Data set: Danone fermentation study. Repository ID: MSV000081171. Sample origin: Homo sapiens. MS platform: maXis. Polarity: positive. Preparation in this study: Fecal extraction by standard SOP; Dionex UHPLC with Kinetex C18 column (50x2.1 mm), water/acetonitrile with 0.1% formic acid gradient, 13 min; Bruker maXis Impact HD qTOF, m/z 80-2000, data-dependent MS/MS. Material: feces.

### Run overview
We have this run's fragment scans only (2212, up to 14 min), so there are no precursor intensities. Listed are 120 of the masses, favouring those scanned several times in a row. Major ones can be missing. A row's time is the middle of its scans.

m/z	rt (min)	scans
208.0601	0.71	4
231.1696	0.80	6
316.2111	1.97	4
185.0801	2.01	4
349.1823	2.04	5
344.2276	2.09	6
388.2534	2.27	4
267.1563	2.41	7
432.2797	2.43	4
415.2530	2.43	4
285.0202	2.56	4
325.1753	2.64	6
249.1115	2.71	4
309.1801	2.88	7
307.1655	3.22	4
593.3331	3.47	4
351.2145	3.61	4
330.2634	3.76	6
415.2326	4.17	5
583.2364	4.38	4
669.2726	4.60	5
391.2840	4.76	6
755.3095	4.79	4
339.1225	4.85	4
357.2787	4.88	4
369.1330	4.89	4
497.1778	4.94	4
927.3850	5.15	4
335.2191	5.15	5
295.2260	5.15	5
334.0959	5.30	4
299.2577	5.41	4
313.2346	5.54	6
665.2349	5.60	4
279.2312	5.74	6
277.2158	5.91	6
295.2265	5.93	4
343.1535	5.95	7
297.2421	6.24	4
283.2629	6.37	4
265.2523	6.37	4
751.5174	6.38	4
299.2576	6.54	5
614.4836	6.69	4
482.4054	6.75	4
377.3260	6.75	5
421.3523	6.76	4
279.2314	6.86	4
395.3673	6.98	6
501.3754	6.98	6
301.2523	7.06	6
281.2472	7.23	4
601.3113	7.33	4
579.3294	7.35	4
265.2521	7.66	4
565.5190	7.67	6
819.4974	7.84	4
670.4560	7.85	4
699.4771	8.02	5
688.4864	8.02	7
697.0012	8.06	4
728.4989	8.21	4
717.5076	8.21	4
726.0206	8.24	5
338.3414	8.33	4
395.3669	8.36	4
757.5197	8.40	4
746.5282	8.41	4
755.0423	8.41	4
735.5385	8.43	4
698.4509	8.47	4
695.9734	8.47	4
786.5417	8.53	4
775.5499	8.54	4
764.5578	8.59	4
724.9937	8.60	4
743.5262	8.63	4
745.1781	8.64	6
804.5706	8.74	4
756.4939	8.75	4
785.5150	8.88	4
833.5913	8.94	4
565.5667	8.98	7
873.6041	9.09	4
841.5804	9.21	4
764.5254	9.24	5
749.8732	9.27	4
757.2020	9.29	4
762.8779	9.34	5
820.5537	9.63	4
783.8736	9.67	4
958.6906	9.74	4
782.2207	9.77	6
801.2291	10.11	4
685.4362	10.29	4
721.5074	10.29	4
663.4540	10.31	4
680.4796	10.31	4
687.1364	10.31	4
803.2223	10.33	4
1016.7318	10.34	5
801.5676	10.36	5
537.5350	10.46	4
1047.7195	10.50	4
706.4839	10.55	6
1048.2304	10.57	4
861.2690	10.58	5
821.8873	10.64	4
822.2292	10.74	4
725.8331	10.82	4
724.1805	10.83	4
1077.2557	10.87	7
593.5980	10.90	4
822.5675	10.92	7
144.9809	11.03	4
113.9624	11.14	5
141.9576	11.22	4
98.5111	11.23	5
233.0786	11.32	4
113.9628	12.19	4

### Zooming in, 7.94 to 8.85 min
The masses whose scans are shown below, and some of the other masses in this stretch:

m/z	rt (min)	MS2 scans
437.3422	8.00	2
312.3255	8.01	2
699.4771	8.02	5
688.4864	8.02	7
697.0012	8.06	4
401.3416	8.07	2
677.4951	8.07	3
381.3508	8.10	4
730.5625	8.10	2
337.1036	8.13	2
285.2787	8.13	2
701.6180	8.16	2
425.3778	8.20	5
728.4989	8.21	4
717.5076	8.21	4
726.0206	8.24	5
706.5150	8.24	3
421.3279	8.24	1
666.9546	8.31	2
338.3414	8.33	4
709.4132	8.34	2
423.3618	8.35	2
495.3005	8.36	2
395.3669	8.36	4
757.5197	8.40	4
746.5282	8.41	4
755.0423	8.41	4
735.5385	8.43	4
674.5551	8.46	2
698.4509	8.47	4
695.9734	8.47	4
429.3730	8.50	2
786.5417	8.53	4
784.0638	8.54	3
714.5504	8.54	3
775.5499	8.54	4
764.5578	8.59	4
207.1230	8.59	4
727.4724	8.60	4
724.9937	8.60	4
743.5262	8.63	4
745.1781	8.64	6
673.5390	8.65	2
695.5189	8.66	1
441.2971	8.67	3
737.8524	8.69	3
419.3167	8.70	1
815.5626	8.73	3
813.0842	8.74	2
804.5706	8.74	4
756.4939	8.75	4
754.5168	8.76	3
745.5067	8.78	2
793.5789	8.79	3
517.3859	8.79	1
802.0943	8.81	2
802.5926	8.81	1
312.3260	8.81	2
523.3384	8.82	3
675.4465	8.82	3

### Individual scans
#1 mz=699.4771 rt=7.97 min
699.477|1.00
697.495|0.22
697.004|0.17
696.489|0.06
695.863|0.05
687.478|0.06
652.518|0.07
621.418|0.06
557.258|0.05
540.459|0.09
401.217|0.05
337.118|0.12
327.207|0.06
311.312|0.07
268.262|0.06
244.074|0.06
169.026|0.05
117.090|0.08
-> Tentative composition C40H68NaO8+. Another ion of the same compound would help confirm this.

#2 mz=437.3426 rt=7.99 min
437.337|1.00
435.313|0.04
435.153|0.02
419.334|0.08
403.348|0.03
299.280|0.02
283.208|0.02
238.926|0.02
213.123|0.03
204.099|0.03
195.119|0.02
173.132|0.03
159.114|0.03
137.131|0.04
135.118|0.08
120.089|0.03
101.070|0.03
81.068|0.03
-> Tentative composition C30H45O2+. A better scan would help confirm this.

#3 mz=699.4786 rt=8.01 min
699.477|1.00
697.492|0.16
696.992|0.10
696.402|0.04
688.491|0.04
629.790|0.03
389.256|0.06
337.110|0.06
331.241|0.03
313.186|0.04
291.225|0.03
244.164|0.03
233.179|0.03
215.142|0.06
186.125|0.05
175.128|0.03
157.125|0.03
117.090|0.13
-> Tentative composition C40H68NaO8+. Another ion of the same compound would help confirm this.

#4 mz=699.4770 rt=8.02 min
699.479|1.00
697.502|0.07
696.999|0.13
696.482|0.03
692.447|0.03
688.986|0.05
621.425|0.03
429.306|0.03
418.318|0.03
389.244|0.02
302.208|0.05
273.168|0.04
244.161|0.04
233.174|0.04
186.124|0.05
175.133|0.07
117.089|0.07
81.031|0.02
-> Tentative composition C40H68NaO8+. Another ion of the same compound would help confirm this.

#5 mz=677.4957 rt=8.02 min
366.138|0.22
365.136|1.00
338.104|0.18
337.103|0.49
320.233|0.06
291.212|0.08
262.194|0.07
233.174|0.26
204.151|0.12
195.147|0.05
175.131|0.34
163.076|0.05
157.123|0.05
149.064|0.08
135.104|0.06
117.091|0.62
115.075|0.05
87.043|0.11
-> Tentative composition C40H69O8+. A better scan would help confirm this.

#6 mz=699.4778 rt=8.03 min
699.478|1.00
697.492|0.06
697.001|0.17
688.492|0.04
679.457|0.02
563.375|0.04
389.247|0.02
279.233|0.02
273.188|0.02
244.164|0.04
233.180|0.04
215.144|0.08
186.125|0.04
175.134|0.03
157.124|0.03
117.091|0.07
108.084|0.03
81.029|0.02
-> Tentative composition C40H68NaO8+. Another ion of the same compound would help confirm this.

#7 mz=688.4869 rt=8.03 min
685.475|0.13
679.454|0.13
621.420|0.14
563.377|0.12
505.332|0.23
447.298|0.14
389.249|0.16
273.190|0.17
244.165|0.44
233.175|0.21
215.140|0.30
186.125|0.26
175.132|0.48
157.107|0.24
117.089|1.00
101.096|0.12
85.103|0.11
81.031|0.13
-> Low-mass fragments fit 157.107 C6H13N4O+, 101.096 C6H13O+. No confident formula. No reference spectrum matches.

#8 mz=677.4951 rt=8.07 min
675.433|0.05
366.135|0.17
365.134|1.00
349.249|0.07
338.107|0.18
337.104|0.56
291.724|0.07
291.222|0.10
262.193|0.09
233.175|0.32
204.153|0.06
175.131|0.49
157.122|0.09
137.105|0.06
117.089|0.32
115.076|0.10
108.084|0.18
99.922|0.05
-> Tentative composition C40H69O8+. A better scan would help confirm this.

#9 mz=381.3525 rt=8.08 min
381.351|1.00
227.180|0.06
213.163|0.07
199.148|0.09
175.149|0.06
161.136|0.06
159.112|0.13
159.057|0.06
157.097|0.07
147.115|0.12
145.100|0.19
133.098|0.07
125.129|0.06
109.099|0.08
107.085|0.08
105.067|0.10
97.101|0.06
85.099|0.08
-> Tentative composition C28H45+. A better scan would help confirm this.

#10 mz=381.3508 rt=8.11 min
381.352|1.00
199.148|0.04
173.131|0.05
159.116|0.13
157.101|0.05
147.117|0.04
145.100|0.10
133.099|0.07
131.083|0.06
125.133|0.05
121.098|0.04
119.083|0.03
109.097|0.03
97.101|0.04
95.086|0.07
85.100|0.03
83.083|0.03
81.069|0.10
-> Low-mass fragments fit 159.116 C12H15+, 145.100 C11H13+, 97.101 C7H13+, 95.086 C7H11+, 85.100 C6H13+. No confident formula. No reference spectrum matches.

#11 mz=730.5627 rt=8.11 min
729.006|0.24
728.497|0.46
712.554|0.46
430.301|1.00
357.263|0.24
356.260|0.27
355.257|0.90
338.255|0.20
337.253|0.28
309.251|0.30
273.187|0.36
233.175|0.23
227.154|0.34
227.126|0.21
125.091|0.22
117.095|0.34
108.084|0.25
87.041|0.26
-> Tentative composition C44H76NO7+. A better scan would help confirm this. Some main peaks are unassigned, so the spectrum may be mixed.

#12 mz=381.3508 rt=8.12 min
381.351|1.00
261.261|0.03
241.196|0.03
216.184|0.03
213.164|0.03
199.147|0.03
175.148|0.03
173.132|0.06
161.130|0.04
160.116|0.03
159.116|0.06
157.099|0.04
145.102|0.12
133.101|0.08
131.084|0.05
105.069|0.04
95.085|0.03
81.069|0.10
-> Tentative composition C28H45+. A better scan would help confirm this.

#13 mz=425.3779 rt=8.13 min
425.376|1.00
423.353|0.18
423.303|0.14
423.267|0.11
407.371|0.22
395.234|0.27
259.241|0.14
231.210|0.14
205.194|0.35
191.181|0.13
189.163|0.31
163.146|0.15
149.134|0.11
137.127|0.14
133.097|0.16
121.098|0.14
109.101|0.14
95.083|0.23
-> Fragment formulas: 205.194 C15H25+, 189.163 C14H21+, 109.101 C8H13+. The ion is C30H49O+.

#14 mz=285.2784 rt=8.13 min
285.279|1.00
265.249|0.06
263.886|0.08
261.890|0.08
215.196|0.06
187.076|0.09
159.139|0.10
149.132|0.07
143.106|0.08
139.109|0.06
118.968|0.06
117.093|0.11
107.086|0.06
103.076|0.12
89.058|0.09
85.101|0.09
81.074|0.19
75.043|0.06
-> Low-mass fragments fit 143.106 C8H15O2+, 85.101 C6H13+. No confident formula. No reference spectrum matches.

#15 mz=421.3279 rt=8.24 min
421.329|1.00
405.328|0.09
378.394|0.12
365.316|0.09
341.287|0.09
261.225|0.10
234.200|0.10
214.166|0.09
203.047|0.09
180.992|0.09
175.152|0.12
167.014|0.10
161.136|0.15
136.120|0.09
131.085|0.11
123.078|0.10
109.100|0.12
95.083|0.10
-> Tentative composition C24H46NaO4+. Another ion of the same compound would help confirm this.

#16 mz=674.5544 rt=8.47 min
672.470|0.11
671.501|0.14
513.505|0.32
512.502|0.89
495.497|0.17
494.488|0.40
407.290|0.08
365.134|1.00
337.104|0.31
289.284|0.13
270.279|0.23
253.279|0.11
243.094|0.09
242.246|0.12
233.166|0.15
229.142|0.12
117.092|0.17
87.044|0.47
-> Mass differences fit C6H10O5 to 512.502, C6H12O6 to 494.488. Tentative composition C38H76NO8+.

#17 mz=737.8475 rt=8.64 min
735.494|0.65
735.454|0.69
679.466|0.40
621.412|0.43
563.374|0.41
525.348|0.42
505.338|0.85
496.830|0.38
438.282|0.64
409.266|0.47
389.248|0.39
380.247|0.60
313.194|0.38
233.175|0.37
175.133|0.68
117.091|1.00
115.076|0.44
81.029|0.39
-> Low-mass fragments fit 117.091 C6H13O2+. No confident formula. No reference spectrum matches.

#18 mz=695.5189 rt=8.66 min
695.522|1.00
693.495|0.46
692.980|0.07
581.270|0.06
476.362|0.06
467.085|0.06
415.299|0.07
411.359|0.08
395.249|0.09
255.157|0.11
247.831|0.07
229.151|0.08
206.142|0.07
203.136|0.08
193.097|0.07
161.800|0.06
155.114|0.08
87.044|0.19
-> Tentative composition C42H72NaO6+. Another ion of the same compound would help confirm this.

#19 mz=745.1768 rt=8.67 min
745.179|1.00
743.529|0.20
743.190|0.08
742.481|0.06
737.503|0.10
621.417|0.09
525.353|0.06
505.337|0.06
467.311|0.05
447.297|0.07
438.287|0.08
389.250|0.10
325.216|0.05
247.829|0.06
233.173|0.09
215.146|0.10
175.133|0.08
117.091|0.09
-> Low-mass fragments fit 117.091 C6H13O2+. No confident formula. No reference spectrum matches.

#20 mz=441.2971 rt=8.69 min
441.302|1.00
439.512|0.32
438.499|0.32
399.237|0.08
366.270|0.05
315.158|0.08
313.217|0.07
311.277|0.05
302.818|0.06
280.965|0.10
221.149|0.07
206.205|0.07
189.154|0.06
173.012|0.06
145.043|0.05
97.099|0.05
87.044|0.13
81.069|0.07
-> Low-mass fragments fit 87.044 C4H7O2+, 81.069 C6H9+. No confident formula. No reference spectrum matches.

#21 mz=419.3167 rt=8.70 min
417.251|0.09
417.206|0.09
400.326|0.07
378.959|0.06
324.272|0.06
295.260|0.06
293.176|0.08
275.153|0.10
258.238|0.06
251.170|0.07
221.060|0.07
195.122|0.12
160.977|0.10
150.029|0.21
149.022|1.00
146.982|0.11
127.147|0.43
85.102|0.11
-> The ion is C26H43O4+. A better scan would help confirm this. Confidence 0.94.
Possible structures for C26H42O4 [M+H]+ (probability):
0.20 Diisononyl phthalate, CC(C)CCCCCCOC(=O)c1ccccc1C(=O)OCCCCCCC(C)C
0.05 Bis(3,5,5-trimethylhexyl) phthalate, CC(CCOC(=O)c1ccccc1C(=O)OCCC(C)CC(C)(C)C)CC(C)(C)C
0.04 bis(3,4,4-trimethylhexyl) benzene-1,2-dicarboxylate, CCC(C)(C)C(C)CCOC(=O)c1ccccc1C(=O)OCCC(C)C(C)(C)CC
0.03 bis(4,6-dimethylheptan-2-yl) benzene-1,2-dicarboxylate, CC(C)CC(C)CC(C)OC(=O)c1ccccc1C(=O)OC(C)CC(C)CC(C)C
0.03 Octyl decyl phthalate, CCCCCCCCCCOC(=O)c1ccccc1C(=O)OCCCCCCCC
0.65 other

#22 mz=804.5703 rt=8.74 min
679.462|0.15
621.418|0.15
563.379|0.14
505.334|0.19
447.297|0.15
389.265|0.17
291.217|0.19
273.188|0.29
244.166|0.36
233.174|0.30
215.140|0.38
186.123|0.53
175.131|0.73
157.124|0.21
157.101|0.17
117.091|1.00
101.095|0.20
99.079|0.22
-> Low-mass fragments fit 157.101 C12H13+, 117.091 C6H13O2+. No confident formula. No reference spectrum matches.

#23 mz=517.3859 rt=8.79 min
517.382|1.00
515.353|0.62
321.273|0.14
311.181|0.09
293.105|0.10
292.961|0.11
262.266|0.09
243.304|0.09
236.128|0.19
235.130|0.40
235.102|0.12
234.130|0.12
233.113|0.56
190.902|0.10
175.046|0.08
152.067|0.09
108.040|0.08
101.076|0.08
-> The ion is C30H54NaO5+. A better scan would help confirm this.

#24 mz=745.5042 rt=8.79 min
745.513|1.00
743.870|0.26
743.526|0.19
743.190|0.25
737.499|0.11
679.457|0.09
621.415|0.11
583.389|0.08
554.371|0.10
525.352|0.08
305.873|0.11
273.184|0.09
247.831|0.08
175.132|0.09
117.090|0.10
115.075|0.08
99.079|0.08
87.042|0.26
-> Low-mass fragments fit 117.090 C6H13O2+. No confident formula. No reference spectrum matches.

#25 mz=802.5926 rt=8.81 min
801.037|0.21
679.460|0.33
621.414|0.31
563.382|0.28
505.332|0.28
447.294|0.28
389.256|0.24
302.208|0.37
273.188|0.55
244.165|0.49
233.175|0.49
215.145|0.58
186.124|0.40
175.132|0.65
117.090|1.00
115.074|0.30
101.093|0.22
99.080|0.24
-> Low-mass fragments fit 99.080 C6H11O+. No confident formula. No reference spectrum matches.

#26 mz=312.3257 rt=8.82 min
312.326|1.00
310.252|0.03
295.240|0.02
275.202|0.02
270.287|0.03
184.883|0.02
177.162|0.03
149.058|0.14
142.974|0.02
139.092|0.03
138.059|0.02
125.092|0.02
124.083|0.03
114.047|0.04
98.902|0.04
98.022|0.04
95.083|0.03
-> Tentative composition C20H42NO+. A better scan would help confirm this.

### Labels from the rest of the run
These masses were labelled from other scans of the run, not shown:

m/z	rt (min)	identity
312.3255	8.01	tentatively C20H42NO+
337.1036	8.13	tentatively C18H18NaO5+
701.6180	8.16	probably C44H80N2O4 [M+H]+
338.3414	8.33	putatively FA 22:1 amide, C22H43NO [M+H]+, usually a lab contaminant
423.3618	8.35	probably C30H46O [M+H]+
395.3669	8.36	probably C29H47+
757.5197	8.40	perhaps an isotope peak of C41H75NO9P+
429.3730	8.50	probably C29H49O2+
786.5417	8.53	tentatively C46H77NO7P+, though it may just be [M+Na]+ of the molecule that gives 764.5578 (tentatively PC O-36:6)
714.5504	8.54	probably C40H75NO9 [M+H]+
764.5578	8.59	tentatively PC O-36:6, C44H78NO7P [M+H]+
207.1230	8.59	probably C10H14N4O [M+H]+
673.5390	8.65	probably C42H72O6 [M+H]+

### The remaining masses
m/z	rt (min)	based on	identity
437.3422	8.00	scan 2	tentatively C30H45O2+
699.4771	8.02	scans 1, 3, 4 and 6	tentatively C40H68NaO8+
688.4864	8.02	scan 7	unknown
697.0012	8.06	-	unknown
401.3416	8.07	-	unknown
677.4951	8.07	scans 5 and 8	tentatively C40H69O8+
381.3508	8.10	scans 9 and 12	tentatively C28H45+
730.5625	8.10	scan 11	tentatively C44H76NO7+ (the spectrum may be mixed)
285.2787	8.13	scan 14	unknown
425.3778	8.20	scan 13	probably C30H49O+
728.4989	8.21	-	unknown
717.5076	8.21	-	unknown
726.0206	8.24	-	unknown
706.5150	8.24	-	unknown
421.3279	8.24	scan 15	tentatively C24H46NaO4+
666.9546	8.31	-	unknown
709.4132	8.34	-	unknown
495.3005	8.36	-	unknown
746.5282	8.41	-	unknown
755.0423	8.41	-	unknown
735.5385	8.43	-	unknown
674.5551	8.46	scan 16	tentatively C38H76NO8+
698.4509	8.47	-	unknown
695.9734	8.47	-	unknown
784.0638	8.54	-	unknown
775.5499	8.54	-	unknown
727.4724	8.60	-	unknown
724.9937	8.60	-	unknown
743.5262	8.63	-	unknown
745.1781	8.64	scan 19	unknown
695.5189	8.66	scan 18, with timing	probably [M+Na]+ of the molecule that gives 673.5390 (C42H72O6)
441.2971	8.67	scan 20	unknown
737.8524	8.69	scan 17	unknown
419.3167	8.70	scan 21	probably C26H43O4+
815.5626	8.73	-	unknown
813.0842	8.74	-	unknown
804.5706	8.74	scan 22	unknown
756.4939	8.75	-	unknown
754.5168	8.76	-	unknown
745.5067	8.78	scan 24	unknown
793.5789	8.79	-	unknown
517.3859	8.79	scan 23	probably C30H54NaO5+
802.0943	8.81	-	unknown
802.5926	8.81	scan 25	unknown
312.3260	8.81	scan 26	tentatively C20H42NO+
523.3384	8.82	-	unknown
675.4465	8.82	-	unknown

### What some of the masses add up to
- At 8.65 min, 2 masses probably come from one molecule, C42H72O6: 673.5390 [M+H]+ and 695.5189 [M+Na]+.